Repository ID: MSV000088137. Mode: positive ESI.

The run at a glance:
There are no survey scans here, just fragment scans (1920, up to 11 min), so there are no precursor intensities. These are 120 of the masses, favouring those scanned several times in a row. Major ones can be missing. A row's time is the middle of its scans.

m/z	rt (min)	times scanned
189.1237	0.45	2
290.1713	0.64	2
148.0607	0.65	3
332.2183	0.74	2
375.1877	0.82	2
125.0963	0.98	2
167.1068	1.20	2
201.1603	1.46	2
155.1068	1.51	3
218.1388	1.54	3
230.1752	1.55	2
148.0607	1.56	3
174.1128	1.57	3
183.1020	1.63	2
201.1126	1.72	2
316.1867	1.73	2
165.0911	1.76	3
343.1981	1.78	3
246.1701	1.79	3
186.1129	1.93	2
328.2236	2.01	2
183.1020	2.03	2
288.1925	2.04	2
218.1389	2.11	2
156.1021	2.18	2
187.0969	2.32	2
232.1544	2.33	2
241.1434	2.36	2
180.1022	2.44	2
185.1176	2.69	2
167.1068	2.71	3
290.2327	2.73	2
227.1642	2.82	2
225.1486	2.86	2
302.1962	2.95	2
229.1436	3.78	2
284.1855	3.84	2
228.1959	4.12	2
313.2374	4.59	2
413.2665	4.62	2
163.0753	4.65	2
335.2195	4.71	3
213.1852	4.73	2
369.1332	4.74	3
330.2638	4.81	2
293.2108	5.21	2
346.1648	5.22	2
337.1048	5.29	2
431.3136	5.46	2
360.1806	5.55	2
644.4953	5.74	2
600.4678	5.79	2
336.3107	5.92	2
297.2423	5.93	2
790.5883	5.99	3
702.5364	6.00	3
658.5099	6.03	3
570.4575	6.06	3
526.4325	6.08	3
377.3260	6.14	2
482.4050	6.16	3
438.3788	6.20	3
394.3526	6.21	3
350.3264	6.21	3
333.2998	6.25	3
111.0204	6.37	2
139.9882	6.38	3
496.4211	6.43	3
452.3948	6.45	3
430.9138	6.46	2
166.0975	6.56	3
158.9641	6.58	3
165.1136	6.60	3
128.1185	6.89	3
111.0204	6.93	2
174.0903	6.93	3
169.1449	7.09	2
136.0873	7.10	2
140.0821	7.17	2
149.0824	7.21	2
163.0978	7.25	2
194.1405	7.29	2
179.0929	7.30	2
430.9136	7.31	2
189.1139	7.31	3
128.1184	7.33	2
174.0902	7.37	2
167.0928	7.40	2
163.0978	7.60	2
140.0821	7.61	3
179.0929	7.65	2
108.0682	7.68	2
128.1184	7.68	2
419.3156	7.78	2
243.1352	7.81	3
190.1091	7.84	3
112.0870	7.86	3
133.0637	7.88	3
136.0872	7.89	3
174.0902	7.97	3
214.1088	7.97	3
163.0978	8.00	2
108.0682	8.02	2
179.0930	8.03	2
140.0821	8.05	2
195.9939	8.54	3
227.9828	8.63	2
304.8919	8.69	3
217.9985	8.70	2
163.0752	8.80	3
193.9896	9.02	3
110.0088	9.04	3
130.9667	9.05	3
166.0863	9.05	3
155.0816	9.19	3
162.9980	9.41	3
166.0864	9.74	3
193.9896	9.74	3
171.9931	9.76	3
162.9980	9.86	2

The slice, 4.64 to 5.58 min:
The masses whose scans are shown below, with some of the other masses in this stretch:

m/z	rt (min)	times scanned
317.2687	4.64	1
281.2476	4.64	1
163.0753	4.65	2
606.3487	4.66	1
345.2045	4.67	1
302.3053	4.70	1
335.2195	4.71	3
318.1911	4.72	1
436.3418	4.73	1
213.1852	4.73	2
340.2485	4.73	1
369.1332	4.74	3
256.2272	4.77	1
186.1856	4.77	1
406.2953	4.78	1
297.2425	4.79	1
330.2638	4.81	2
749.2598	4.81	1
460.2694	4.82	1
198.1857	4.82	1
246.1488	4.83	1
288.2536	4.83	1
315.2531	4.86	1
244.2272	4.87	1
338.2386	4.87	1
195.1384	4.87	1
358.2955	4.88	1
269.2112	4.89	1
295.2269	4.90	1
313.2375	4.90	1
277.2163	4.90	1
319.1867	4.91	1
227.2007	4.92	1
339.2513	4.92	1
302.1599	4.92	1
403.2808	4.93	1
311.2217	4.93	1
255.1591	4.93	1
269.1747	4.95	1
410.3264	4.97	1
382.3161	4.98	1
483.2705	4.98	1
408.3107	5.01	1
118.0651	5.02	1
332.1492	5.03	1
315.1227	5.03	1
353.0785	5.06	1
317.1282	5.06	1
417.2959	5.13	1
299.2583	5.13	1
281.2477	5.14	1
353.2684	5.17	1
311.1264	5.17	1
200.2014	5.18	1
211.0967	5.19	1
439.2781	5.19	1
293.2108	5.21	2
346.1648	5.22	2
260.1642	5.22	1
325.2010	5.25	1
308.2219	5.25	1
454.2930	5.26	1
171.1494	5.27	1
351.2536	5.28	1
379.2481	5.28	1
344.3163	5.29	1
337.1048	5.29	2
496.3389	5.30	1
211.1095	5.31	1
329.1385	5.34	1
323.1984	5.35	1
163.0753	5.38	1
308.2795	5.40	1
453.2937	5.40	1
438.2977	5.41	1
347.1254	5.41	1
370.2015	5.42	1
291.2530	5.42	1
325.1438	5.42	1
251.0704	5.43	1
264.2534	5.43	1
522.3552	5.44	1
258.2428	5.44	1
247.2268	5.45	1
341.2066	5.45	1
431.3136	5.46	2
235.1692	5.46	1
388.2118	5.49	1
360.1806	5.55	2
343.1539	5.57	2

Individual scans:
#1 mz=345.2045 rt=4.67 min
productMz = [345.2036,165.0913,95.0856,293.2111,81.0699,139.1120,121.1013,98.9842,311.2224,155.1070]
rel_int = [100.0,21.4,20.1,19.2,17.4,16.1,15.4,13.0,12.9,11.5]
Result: Low-mass fragments fit 165.0913 C10H13O2+, 155.1070 C9H15O2+, 139.1120 C9H15O+, 121.1013 C9H13+, 95.0856 C7H11+, 81.0699 C6H9+.

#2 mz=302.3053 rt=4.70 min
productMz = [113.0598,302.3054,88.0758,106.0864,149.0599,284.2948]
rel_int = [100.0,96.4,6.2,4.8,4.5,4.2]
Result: The ion is C18H40NO2+.

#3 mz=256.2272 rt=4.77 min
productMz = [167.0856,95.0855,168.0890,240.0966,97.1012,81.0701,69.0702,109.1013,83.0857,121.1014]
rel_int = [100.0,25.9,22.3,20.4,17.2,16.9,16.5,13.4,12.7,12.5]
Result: Best ion formula, uncertain: C15H30NO2+. Another ion of the same compound would help confirm this. Some main peaks are unassigned, so the spectrum may be mixed.

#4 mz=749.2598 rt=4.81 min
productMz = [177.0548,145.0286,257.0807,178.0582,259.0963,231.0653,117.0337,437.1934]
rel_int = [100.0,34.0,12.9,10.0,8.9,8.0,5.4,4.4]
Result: Best ion formula, uncertain: C43H41O12+.
Assigned peaks: 117.0337 = C8H5O+; 145.0286 = C9H5O2+; 177.0548 = C10H9O3+; 231.0653 = C13H11O4+; 257.0807 = C15H13O4+; 259.0963 = C15H15O4+

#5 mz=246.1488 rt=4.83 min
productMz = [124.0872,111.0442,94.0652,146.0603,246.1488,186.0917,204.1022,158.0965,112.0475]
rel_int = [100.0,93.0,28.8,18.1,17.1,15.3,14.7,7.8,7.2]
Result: Ion C15H20NO2+, likely [M+H]+ of C15H19NO2; structure open.
Assigned peaks: 94.0652 = C6H8N+; 111.0442 = C6H7O2+; 146.0603 = C9H8NO+; 158.0965 = C11H12N+; 186.0917 = C12H12NO+; 204.1022 = C12H14NO2+; 246.1488 = C15H20NO2+ (precursor)

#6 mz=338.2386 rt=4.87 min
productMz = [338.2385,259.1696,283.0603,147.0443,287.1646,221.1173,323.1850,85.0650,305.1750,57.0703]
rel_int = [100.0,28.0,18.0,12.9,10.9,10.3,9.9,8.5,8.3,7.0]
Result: Low-mass fragments fit 85.0650 C5H9O+, 57.0703 C4H9+.

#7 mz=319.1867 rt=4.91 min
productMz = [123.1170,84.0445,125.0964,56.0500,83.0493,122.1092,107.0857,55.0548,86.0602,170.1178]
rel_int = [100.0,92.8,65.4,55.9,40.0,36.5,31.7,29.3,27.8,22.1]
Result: Ion C14H27N2O6+, likely [M+NH4]+ of C14H23NO6; structure open. Another ion of the same compound would help confirm this.
Assigned peaks: 55.0548 = C4H7+; 56.0500 = C3H6N+; 83.0493 = C5H7O+; 84.0445 = C4H6NO+; 86.0602 = C4H8NO+; 107.0857 = C8H11+; 123.1170 = C9H15+; 125.0964 = C8H13O+; 170.1178 = C9H16NO2+

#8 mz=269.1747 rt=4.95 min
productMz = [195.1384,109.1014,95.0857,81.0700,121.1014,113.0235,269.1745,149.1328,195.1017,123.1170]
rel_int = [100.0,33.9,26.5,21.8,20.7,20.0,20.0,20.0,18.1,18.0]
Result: Ion C15H25O4+, likely [M+H]+ of C15H24O4; structure open.
Assigned peaks: 81.0700 = C6H9+; 95.0857 = C7H11+; 109.1014 = C8H13+; 113.0235 = C5H5O3+; 121.1014 = C9H13+; 123.1170 = C9H15+; 149.1328 = C11H17+; 195.1017 = C11H15O3+; 195.1384 = C12H19O2+; 269.1745 = C15H25O4+ (precursor)

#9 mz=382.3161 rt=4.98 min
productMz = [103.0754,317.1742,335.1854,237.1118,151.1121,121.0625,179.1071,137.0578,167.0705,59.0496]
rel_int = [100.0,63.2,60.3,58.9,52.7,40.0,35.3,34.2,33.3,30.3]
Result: Ion C19H44NO6+, likely [M+NH4]+ of C19H40O6; structure open. A better scan would help confirm this.
Structure candidates for C19H40O6 [M+NH4]+, most likely first: 3,6,9,12,15-Pentaoxatetracosan-1-ol, CCCCCCCCCOCCOCCOCCOCCOCCO: 33%; CCC(C)CCCCCOCCOCCOCCOCCOCCO: 9%; CC(C)CCCCCCOCCOCCOCCOCCOCCO: 5%; CCCC(C)CCCCOCCOCCOCCOCCOCCO: 3%; something else: 50%
Assigned peaks: 59.0496 = C3H7O+; 103.0754 = C5H11O2+; 151.1121 = C10H15O+; 179.1071 = C11H15O2+

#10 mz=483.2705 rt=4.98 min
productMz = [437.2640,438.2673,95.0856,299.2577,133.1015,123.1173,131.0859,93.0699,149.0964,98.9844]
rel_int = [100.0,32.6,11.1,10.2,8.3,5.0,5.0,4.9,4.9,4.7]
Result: Low-mass fragments fit 133.1015 C10H13+, 131.0859 C10H11+, 123.1173 C9H15+, 95.0856 C7H11+.

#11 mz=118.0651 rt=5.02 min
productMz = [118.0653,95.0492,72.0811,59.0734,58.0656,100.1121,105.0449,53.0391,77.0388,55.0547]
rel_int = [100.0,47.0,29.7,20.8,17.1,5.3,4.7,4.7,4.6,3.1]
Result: The ion is C8H8N+.

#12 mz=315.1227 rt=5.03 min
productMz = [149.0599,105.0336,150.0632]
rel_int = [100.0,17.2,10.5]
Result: [M+H]+ of C18H18O5, probably Diethylene glycol dibenzoate, O=C(OCCOCCOC(=O)c1ccccc1)c1ccccc1.
Structure candidates for C18H18O5 [M+H]+, most likely first: Diethylene glycol dibenzoate, O=C(OCCOCCOC(=O)c1ccccc1)c1ccccc1: 84%; something else: 16%
Assigned peaks: 105.0336 = C7H5O+ benzoyl; 149.0599 = C9H9O2+

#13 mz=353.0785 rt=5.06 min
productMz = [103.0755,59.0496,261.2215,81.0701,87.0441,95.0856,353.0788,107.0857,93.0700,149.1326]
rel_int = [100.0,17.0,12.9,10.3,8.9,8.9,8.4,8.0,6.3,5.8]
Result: Appears at about the same time as scan 12, and the two masses fit one molecule, C18H18O5, as [M+H]+ there and [M+K]+ here. Without that clue: Low-mass fragments fit 149.1326 C11H17+, 107.0857 C8H11+, 103.0755 C5H11O2+, 95.0856 C7H11+, 93.0700 C7H9+, 87.0441 C4H7O2+, 81.0701 C6H9+, 59.0496 C3H7O+. Ranked ion formulas (unconfirmed): C17H18ClO6+, score 0.22.

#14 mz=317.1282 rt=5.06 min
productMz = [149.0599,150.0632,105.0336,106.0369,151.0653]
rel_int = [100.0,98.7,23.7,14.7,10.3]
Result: Ranked ion formulas (unconfirmed): C12H21N4O4S+, score 0.55. If right, neutral C12H20N4O4S, [M+H]+. If C12H21N4O4S+: assigned ions: 149.0599 C9H9O2+, 105.0336 C7H5O+.

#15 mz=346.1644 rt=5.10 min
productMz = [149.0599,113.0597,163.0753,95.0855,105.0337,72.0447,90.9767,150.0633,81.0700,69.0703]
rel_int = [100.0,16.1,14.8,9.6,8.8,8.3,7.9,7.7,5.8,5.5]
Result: Ion C19H24NO5+, likely [M+NH4]+ of C19H20O5; structure open.
Structure candidates for C19H20O5 [M+NH4]+, most likely first: 3-(2-benzoyloxyethoxy)propyl benzoate, O=C(OCCCOCCOC(=O)c1ccccc1)c1ccccc1: 16%; 2-(2-benzoyloxypropoxy)ethyl benzoate, CC(COCCOC(=O)c1ccccc1)OC(=O)c1ccccc1: 8%; something else: 76%
Assigned peaks: 69.0703 = C5H9+; 81.0700 = C6H9+; 95.0855 = C7H11+; 105.0337 = C7H5O+; 113.0597 = C6H9O2+; 149.0599 = C9H9O2+; 163.0753 = C10H11O2+

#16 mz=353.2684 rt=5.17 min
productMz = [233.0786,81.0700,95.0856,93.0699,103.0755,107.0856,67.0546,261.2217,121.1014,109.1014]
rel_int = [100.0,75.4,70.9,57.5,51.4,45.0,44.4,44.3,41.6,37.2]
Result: The ion is C21H37O4+.
Assigned peaks: 67.0546 = C5H7+; 81.0700 = C6H9+; 93.0699 = C7H9+; 95.0856 = C7H11+; 103.0755 = C5H11O2+; 107.0856 = C8H11+; 109.1014 = C8H13+; 121.1014 = C9H13+; 261.2217 = C18H29O+

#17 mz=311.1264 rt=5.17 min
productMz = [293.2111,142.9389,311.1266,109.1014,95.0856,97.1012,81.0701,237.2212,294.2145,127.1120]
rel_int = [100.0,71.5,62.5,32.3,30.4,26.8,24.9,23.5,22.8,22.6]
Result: Low-mass fragments fit 127.1120 C8H15O+, 109.1014 C8H13+, 97.1012 C7H13+, 95.0856 C7H11+, 81.0701 C6H9+.

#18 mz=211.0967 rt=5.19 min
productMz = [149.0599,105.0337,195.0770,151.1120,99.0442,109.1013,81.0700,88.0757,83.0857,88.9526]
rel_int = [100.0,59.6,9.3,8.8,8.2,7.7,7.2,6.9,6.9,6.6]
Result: [M+H]+ of C11H14O4; a weak lead is 2-(2-Hydroxyethoxy)ethyl benzoate, O=C(OCCOCCO)c1ccccc1 or something close to it.
Structure candidates for C11H14O4 [M+H]+, most likely first: 2-(2-Hydroxyethoxy)ethyl benzoate, O=C(OCCOCCO)c1ccccc1: 32%; something else: 68%
Assigned peaks: 81.0700 = C6H9+; 83.0857 = C6H11+; 99.0442 = C5H7O2+; 105.0337 = C7H5O+; 109.1013 = C8H13+; 149.0599 = C9H9O2+

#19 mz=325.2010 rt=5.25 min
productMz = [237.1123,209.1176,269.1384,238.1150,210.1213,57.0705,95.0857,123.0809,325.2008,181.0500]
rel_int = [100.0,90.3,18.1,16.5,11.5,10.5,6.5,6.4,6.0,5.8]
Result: Ion C18H29O5+, likely [M+H]+ of C18H28O5; structure open.
Assigned peaks: 57.0705 = C4H9+; 95.0857 = C7H11+; 123.0809 = C8H11O+; 181.0500 = C9H9O4+; 209.1176 = C12H17O3+; 237.1123 = C13H17O4+; 269.1384 = C14H21O5+; 325.2008 = C18H29O5+ (precursor)

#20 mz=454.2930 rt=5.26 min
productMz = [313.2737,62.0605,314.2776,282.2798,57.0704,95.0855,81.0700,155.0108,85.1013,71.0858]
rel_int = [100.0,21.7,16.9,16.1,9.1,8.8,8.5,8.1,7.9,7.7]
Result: Lipid: LPE 16:0 (C21H44NO7P, [M+H]+).
Assigned peaks: 57.0704 = C4H9+; 62.0605 = C2H8NO+; 71.0858 = C5H11+; 81.0700 = C6H9+; 85.1013 = C6H13+; 95.0855 = C7H11+; 155.0108 = C3H8O5P+; 282.2798 = C18H36NO+; 313.2737 = C19H37O3+

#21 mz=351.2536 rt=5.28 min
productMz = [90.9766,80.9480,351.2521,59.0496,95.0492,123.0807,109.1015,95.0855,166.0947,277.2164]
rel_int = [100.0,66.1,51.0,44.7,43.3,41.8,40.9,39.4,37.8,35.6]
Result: Best ion formula, uncertain: C21H35O4+.
Assigned peaks: 59.0496 = C3H7O+; 95.0492 = C6H7O+; 95.0855 = C7H11+; 109.1015 = C8H13+; 123.0807 = C8H11O+; 277.2164 = C18H29O2+; 351.2521 = C21H35O4+ (precursor)

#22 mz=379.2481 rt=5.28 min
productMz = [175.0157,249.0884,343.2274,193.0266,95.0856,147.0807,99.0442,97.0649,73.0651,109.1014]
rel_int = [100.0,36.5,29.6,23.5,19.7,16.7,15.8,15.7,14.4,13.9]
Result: Best ion formula, uncertain: C22H35O5+.
Assigned peaks: 73.0651 = C4H9O+; 95.0856 = C7H11+; 97.0649 = C6H9O+; 99.0442 = C5H7O2+; 109.1014 = C8H13+; 147.0807 = C10H11O+; 343.2274 = C22H31O3+

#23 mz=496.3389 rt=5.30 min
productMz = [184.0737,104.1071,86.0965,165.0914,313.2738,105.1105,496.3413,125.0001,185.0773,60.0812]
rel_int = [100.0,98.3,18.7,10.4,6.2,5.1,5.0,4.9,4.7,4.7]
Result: Level 3: LPC 16:0 | C24H50NO7P | [M+H]+.
Assigned peaks: 60.0812 = C3H10N+; 86.0965 = C5H12N+; 104.1071 = C5H14NO+; 125.0001 = C2H6O4P+; 165.0914 = C10H13O2+; 184.0737 = C5H15NO4P+; 313.2738 = C19H37O3+; 496.3413 = C24H51NO7P+ (precursor)

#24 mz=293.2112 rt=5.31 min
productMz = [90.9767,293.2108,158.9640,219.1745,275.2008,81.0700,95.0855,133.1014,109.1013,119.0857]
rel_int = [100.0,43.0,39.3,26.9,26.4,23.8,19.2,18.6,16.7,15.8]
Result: The ion is C18H29O3+.
Assigned peaks: 81.0700 = C6H9+; 95.0855 = C7H11+; 109.1013 = C8H13+; 119.0857 = C9H11+; 133.1014 = C10H13+; 219.1745 = C15H23O+; 275.2008 = C18H27O2+; 293.2108 = C18H29O3+ (precursor)

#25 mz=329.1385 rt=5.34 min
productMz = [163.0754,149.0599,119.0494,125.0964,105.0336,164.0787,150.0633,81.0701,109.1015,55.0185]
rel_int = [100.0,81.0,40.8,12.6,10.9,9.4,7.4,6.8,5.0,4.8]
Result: The ion is C19H21O5+.
Assigned peaks: 55.0185 = C3H3O+; 81.0701 = C6H9+; 105.0336 = C7H5O+; 109.1015 = C8H13+; 119.0494 = C8H7O+; 125.0964 = C8H13O+; 149.0599 = C9H9O2+; 163.0754 = C10H11O2+

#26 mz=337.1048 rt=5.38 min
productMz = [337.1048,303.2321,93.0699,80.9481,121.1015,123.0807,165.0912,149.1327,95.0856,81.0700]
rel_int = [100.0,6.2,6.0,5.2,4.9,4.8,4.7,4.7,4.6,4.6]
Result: Best ion formula, uncertain: C18H18NaO5+.
Assigned peaks: 81.0700 = C6H9+; 93.0699 = C7H9+; 95.0856 = C7H11+; 121.1015 = C9H13+; 123.0807 = C8H11O+; 165.0912 = C10H13O2+; 337.1048 = C18H18NaO5+ (precursor)

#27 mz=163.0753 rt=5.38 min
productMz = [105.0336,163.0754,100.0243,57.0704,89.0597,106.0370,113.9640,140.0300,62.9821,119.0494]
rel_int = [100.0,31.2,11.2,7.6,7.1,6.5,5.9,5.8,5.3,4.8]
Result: The ion is C10H11O2+.
Structure candidates, most likely first: 3-hydroxypropyl benzoate, O=C(OCCCO)c1ccccc1 as [M+H-H2O]+: 5%; Benzoylacetone, CC(=O)CC(=O)c1ccccc1 as [M+H]+: 5%; Allyl benzoate, C=CCOC(=O)c1ccccc1 as [M+H]+: 4%; something else: 86%
Assigned peaks: 105.0336 = C7H5O+; 119.0494 = C8H7O+; 163.0754 = C10H11O2+ (precursor)

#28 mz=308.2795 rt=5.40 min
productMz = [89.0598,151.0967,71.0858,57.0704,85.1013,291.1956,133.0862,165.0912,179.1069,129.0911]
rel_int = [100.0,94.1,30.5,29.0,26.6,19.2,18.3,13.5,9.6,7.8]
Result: Ion C16H38NO4+, likely [M+NH4]+ of C16H34O4; structure open.
Structure candidates for C16H34O4 [M+NH4]+, most likely first: 2-[2-(2-decoxyethoxy)ethoxy]ethanol, CCCCCCCCCCOCCOCCOCCO: 49%; 2-[2-[2-(8-methylnonoxy)ethoxy]ethoxy]ethanol, CC(C)CCCCCCCOCCOCCOCCO: 14%; 2-[2-[2-(3-methylnonoxy)ethoxy]ethoxy]ethanol, CCCCCCC(C)CCOCCOCCOCCO: 6%; 2-[2-[2-(7-methylnonoxy)ethoxy]ethoxy]ethanol, CCC(C)CCCCCCOCCOCCOCCO: 4%; something else: 27%
Assigned peaks: 57.0704 = C4H9+; 71.0858 = C5H11+; 85.1013 = C6H13+; 129.0911 = C7H13O2+; 151.0967 = C6H15O4+

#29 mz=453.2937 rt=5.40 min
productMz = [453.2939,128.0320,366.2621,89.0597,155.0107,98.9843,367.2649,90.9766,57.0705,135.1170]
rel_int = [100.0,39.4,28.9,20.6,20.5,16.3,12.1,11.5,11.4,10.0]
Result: Ion C22H42N2NaO6+, likely [M+Na]+ of C22H42N2O6; structure open. Another ion of the same compound would help confirm this.
Assigned peaks: 57.0705 = C4H9+; 128.0320 = C3H7NNaO3+; 135.1170 = C10H15+; 366.2621 = C19H37NNaO4+; 453.2939 = C22H42N2NaO6+ (precursor)

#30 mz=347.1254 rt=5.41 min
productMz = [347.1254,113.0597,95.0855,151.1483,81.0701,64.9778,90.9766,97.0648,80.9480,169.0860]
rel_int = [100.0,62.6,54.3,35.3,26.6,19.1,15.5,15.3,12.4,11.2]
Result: Ion C20H20NaO4+, likely [M+Na]+ of C20H20O4; structure open. Another ion of the same compound would help confirm this.
Assigned peaks: 81.0701 = C6H9+; 95.0855 = C7H11+; 97.0648 = C6H9O+; 113.0597 = C6H9O2+; 169.0860 = C9H13O3+; 347.1254 = C20H20NaO4+ (precursor)

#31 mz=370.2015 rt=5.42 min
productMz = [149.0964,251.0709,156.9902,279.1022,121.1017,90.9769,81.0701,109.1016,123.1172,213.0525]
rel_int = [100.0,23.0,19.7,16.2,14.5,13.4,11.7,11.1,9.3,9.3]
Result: Best ion formula, uncertain: C22H28NO4+.
Assigned peaks: 81.0701 = C6H9+; 109.1016 = C8H13+; 121.1017 = C9H13+; 123.1172 = C9H15+; 149.0964 = C10H13O+

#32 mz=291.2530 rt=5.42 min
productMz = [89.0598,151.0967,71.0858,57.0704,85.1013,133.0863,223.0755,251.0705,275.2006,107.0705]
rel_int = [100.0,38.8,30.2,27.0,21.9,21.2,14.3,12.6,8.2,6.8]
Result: Comes out with scan 28, and the two masses fit one molecule, C16H34O4, as [M+NH4]+ there and [M+H]+ here. [M+H]+ of C16H34O4; a weak lead is 2-[2-(2-decoxyethoxy)ethoxy]ethanol, CCCCCCCCCCOCCOCCOCCO or something close to it.
Assigned peaks: 57.0704 = C4H9+; 71.0858 = C5H11+; 85.1013 = C6H13+; 107.0705 = C4H11O3+; 151.0967 = C6H15O4+

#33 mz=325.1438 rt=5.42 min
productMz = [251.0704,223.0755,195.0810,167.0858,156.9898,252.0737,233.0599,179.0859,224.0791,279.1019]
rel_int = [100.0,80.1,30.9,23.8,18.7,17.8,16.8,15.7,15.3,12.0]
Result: Elutes with scan 30, and together they fit one molecule, C20H20O4, as [M+Na]+ there and [M+H]+ here. So this ion is probably C20H21O4+.
Assigned peaks: 167.0858 = C13H11+; 179.0859 = C14H11+; 195.0810 = C14H11O+; 223.0755 = C15H11O2+; 251.0704 = C16H11O3+; 279.1019 = C18H15O3+

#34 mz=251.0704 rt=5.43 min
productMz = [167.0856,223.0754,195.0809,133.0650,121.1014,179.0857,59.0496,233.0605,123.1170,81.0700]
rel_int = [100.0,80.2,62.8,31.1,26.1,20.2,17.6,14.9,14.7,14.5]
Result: The ion is C16H11O3+.
Assigned peaks: 167.0856 = C13H11+; 179.0857 = C14H11+; 195.0809 = C14H11O+; 223.0754 = C15H11O2+; 233.0605 = C16H9O2+

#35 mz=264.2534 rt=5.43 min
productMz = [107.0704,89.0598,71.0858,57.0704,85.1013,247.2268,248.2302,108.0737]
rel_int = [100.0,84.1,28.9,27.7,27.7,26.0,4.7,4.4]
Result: Ion C14H34NO3+, likely [M+NH4]+ of C14H30O3; structure open.
Structure candidates for C14H30O3 [M+NH4]+, most likely first: 2-(2-decoxyethoxy)ethanol, CCCCCCCCCCOCCOCCO: 24%; 2-[2-(8-methylnonoxy)ethoxy]ethanol, CC(C)CCCCCCCOCCOCCO: 8%; 2-[2-(7-methylnonoxy)ethoxy]ethanol, CCC(C)CCCCCCOCCOCCO: 4%; something else: 64%
Assigned peaks: 57.0704 = C4H9+; 71.0858 = C5H11+; 85.1013 = C6H13+; 107.0704 = C4H11O3+; 247.2268 = C14H31O3+

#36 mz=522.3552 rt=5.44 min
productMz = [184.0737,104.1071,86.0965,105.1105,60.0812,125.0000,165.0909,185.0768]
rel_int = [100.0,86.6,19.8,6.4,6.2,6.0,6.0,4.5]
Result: [M+H]+ of LPC 18:1, C26H52NO7P (rule-based lipid annotation). Double-bond position and branching are not determined.
Assigned peaks: 60.0812 = C3H10N+; 86.0965 = C5H12N+; 104.1071 = C5H14NO+; 125.0000 = C2H6O4P+; 165.0909 = C10H13O2+; 184.0737 = C5H15NO4P+

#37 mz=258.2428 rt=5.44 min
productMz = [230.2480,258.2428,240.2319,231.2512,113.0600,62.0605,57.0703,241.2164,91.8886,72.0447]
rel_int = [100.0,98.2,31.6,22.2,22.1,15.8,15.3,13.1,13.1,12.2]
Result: Ion C15H32NO2+, likely [M+H]+ of C15H31NO2; structure open.
Structure candidates for C15H31NO2 [M+H]+, most likely first: CCCCCCCCCCCCN(C=O)CCO (in silico): 20%; something else: 80%
Assigned peaks: 57.0703 = C4H9+; 62.0605 = C2H8NO+; 72.0447 = C3H6NO+; 113.0600 = C6H9O2+; 230.2480 = C14H32NO+; 240.2319 = C15H30NO+; 241.2164 = C15H29O2+; 258.2428 = C15H32NO2+ (precursor)

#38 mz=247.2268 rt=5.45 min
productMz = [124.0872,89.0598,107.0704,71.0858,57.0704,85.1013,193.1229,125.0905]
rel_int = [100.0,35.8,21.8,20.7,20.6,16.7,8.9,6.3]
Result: Elutes with scan 35, and the two masses fit one molecule, C14H30O3, as [M+NH4]+ there and [M+H]+ here. So this ion is probably C14H31O3+.
Assigned peaks: 57.0704 = C4H9+; 71.0858 = C5H11+; 85.1013 = C6H13+; 107.0704 = C4H11O3+

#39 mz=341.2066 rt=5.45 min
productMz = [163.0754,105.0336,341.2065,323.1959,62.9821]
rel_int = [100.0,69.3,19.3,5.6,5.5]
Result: Ranked ion formulas (unconfirmed): C17H29N2O5+, score 0.87. If right, neutral C17H28N2O5, [M+H]+. If C17H29N2O5+: assigned product ions: 323.1959 C17H27N2O4+, 163.0754 C10H11O2+, 105.0336 C7H5O+.

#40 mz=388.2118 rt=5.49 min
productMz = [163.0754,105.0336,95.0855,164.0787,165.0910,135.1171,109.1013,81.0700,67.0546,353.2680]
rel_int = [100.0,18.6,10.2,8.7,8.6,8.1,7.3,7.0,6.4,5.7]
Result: The ion is C22H30NO5+.
Assigned peaks: 67.0546 = C5H7+; 81.0700 = C6H9+; 95.0855 = C7H11+; 105.0336 = C7H5O+; 109.1013 = C8H13+; 135.1171 = C10H15+; 163.0754 = C10H11O2+; 165.0910 = C10H13O2+

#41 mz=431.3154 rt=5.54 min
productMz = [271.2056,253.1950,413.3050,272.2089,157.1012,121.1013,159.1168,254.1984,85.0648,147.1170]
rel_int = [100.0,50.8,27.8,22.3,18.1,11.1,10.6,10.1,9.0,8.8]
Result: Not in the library, but it fragments like diosgenin (CC1CCC2(OC1)OC1CC3C4CC=C5CC(O)CCC5(C)C4CCC3(C)C1C2C) offset by +15.9949 = +O. So [M+H]+ of C27H42O4. Most simply an extra oxygen (hydroxylated or oxidized form), position undetermined. The scaffold is a hypothesis.
Assigned peaks: 121.1013 = C9H13+; 147.1170 = C11H15+; 157.1012 = C12H13+; 159.1168 = C12H15+; 253.1950 = C19H25+; 271.2056 = C19H27O+

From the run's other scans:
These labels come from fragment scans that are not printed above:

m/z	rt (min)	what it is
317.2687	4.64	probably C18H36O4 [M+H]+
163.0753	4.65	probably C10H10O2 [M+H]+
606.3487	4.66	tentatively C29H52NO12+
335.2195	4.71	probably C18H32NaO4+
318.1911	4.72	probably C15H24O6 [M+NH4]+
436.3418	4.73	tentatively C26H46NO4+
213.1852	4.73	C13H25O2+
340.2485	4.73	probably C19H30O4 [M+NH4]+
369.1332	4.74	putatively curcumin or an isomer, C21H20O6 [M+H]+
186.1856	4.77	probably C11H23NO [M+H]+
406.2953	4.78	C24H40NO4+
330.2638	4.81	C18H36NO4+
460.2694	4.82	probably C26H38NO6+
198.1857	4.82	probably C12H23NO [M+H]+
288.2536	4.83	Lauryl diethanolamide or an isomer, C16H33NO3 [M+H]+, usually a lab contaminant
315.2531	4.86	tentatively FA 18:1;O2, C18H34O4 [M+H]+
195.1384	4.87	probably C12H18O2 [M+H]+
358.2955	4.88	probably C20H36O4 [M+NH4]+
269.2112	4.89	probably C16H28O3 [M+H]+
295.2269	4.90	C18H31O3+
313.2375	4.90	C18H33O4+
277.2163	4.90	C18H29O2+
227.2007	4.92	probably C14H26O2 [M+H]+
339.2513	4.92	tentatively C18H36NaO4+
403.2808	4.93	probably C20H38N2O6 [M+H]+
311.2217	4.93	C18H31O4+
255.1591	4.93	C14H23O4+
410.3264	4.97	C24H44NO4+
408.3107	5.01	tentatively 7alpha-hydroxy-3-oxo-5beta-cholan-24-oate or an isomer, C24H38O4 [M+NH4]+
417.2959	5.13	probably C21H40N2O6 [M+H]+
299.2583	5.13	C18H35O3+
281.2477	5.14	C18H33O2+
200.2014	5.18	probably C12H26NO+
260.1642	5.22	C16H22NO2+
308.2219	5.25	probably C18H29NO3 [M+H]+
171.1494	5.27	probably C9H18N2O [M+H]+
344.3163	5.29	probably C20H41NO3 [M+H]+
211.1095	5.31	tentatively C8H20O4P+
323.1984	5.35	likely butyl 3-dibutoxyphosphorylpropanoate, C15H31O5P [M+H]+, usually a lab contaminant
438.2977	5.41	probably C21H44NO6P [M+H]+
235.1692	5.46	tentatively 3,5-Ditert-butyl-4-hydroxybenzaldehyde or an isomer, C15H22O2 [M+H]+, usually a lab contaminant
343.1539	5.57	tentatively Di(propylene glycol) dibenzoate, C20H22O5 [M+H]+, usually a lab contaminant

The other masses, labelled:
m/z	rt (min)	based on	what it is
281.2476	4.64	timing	probably [M+H-2H2O]+ of the molecule that gives 317.2687 (C18H36O4)
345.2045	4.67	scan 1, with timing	probably [M+Na]+ of the molecule that gives 340.2485 (C19H30O4)
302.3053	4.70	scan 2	probably C18H40NO2+
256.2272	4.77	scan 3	tentatively C15H30NO2+ (the spectrum may be mixed)
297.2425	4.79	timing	probably [M+H-H2O]+ of the molecule that gives 315.2531 (tentatively FA 18:1;O2)
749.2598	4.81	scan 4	tentatively C43H41O12+
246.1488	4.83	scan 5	probably C15H19NO2 [M+H]+
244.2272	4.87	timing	probably [M+NH4]+ of the molecule that gives 227.2007 (C14H26O2)
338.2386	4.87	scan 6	unknown
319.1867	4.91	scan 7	probably C14H23NO6 [M+NH4]+
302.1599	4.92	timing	probably [M+H]+ of the molecule that gives 319.1867 (C14H23NO6)
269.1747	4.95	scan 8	probably C15H24O4 [M+H]+
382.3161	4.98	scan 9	probably C19H40O6 [M+NH4]+
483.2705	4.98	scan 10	unknown
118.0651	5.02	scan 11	probably C8H8N+
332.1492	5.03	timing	probably [M+NH4]+ of the molecule that gives 315.1227 (likely Diethylene glycol dibenzoate), usually a lab contaminant
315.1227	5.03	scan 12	likely Diethylene glycol dibenzoate, C18H18O5 [M+H]+, usually a lab contaminant
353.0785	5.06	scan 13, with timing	probably [M+K]+ of the molecule that gives 315.1227 (likely Diethylene glycol dibenzoate), usually a lab contaminant
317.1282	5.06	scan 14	unknown
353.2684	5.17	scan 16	C21H37O4+
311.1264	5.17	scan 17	unknown
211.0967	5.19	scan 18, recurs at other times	tentatively 2-(2-Hydroxyethoxy)ethyl benzoate or an isomer, C11H14O4 [M+H]+, usually a lab contaminant (perhaps background, or a peak's tail)
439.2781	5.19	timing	probably [M+Na]+ of the molecule that gives 417.2959 (C21H40N2O6)
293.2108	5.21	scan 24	C18H29O3+
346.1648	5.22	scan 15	probably C19H20O5 [M+NH4]+
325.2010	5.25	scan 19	probably C18H28O5 [M+H]+
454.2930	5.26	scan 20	LPE 16:0, C21H44NO7P [M+H]+
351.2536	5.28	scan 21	tentatively C21H35O4+
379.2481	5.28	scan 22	tentatively C22H35O5+
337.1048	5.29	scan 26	tentatively C18H18NaO5+
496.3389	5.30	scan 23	LPC 16:0, C24H50NO7P [M+H]+
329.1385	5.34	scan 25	C19H21O5+
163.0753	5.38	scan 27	C10H11O2+
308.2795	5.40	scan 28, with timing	probably [M+NH4]+ of the molecule that gives 291.2530 (tentatively 2-[2-(2-decoxyethoxy)ethoxy]ethanol or an isomer), usually a lab contaminant
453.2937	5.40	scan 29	probably C22H42N2O6 [M+Na]+
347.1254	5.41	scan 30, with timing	probably [M+Na]+ of the molecule that gives 325.1438 (C20H20O4)
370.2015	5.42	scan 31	tentatively C22H28NO4+
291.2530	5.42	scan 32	tentatively 2-[2-(2-decoxyethoxy)ethoxy]ethanol or an isomer, C16H34O4 [M+H]+, usually a lab contaminant
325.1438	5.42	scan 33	probably C20H20O4 [M+H]+
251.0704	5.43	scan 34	C16H11O3+
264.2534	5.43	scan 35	probably C14H30O3 [M+NH4]+
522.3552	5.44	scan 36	LPC 18:1, C26H52NO7P [M+H]+
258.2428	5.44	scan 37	probably C15H31NO2 [M+H]+
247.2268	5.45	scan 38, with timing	probably [M+H]+ of the molecule that gives 264.2534 (C14H30O3)
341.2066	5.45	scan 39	unknown
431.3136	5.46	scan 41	probably C27H42O4 [M+H]+
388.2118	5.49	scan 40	C22H30NO5+
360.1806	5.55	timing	probably [M+NH4]+ of the molecule that gives 343.1539 (tentatively Di(propylene glycol) dibenzoate), usually a lab contaminant

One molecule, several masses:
- At 4.64 min, 2 masses probably come from one molecule, C18H36O4: 317.2687 [M+H]+ and 281.2476 [M+H-2H2O]+.
- At 4.73 min, 2 masses probably come from one molecule, C19H30O4: 340.2485 [M+NH4]+ and 345.2045 [M+Na]+.
- At 4.86 min, 2 masses probably come from one molecule, tentatively FA 18:1;O2 (C18H34O4): 315.2531 [M+H]+ and 297.2425 [M+H-H2O]+.
- At 4.91 min, 2 masses probably come from one molecule, C14H23NO6: 319.1867 [M+NH4]+ and 302.1599 [M+H]+.
- At 4.92 min, 2 masses probably come from one molecule, C14H26O2: 227.2007 [M+H]+ and 244.2272 [M+NH4]+.
- At 5.03 min, 3 masses probably come from one molecule, likely Diethylene glycol dibenzoate (C18H18O5), usually a lab contaminant: 315.1227 [M+H]+, 332.1492 [M+NH4]+ and 353.0785 [M+K]+.
- At 5.13 min, 2 masses probably come from one molecule, C21H40N2O6: 417.2959 [M+H]+ and 439.2781 [M+Na]+.
- At 5.42 min, 2 masses probably come from one molecule, tentatively 2-[2-(2-decoxyethoxy)ethoxy]ethanol or an isomer (C16H34O4), usually a lab contaminant: 291.2530 [M+H]+ and 308.2795 [M+NH4]+.
- At 5.42 min, 2 masses probably come from one molecule, C20H20O4: 325.1438 [M+H]+ and 347.1254 [M+Na]+.
- At 5.43 min, 2 masses probably come from one molecule, C14H30O3: 264.2534 [M+NH4]+ and 247.2268 [M+H]+.
- At 5.57 min, 2 masses probably come from one molecule, tentatively Di(propylene glycol) dibenzoate (C20H22O5), usually a lab contaminant: 343.1539 [M+H]+ and 360.1806 [M+NH4]+.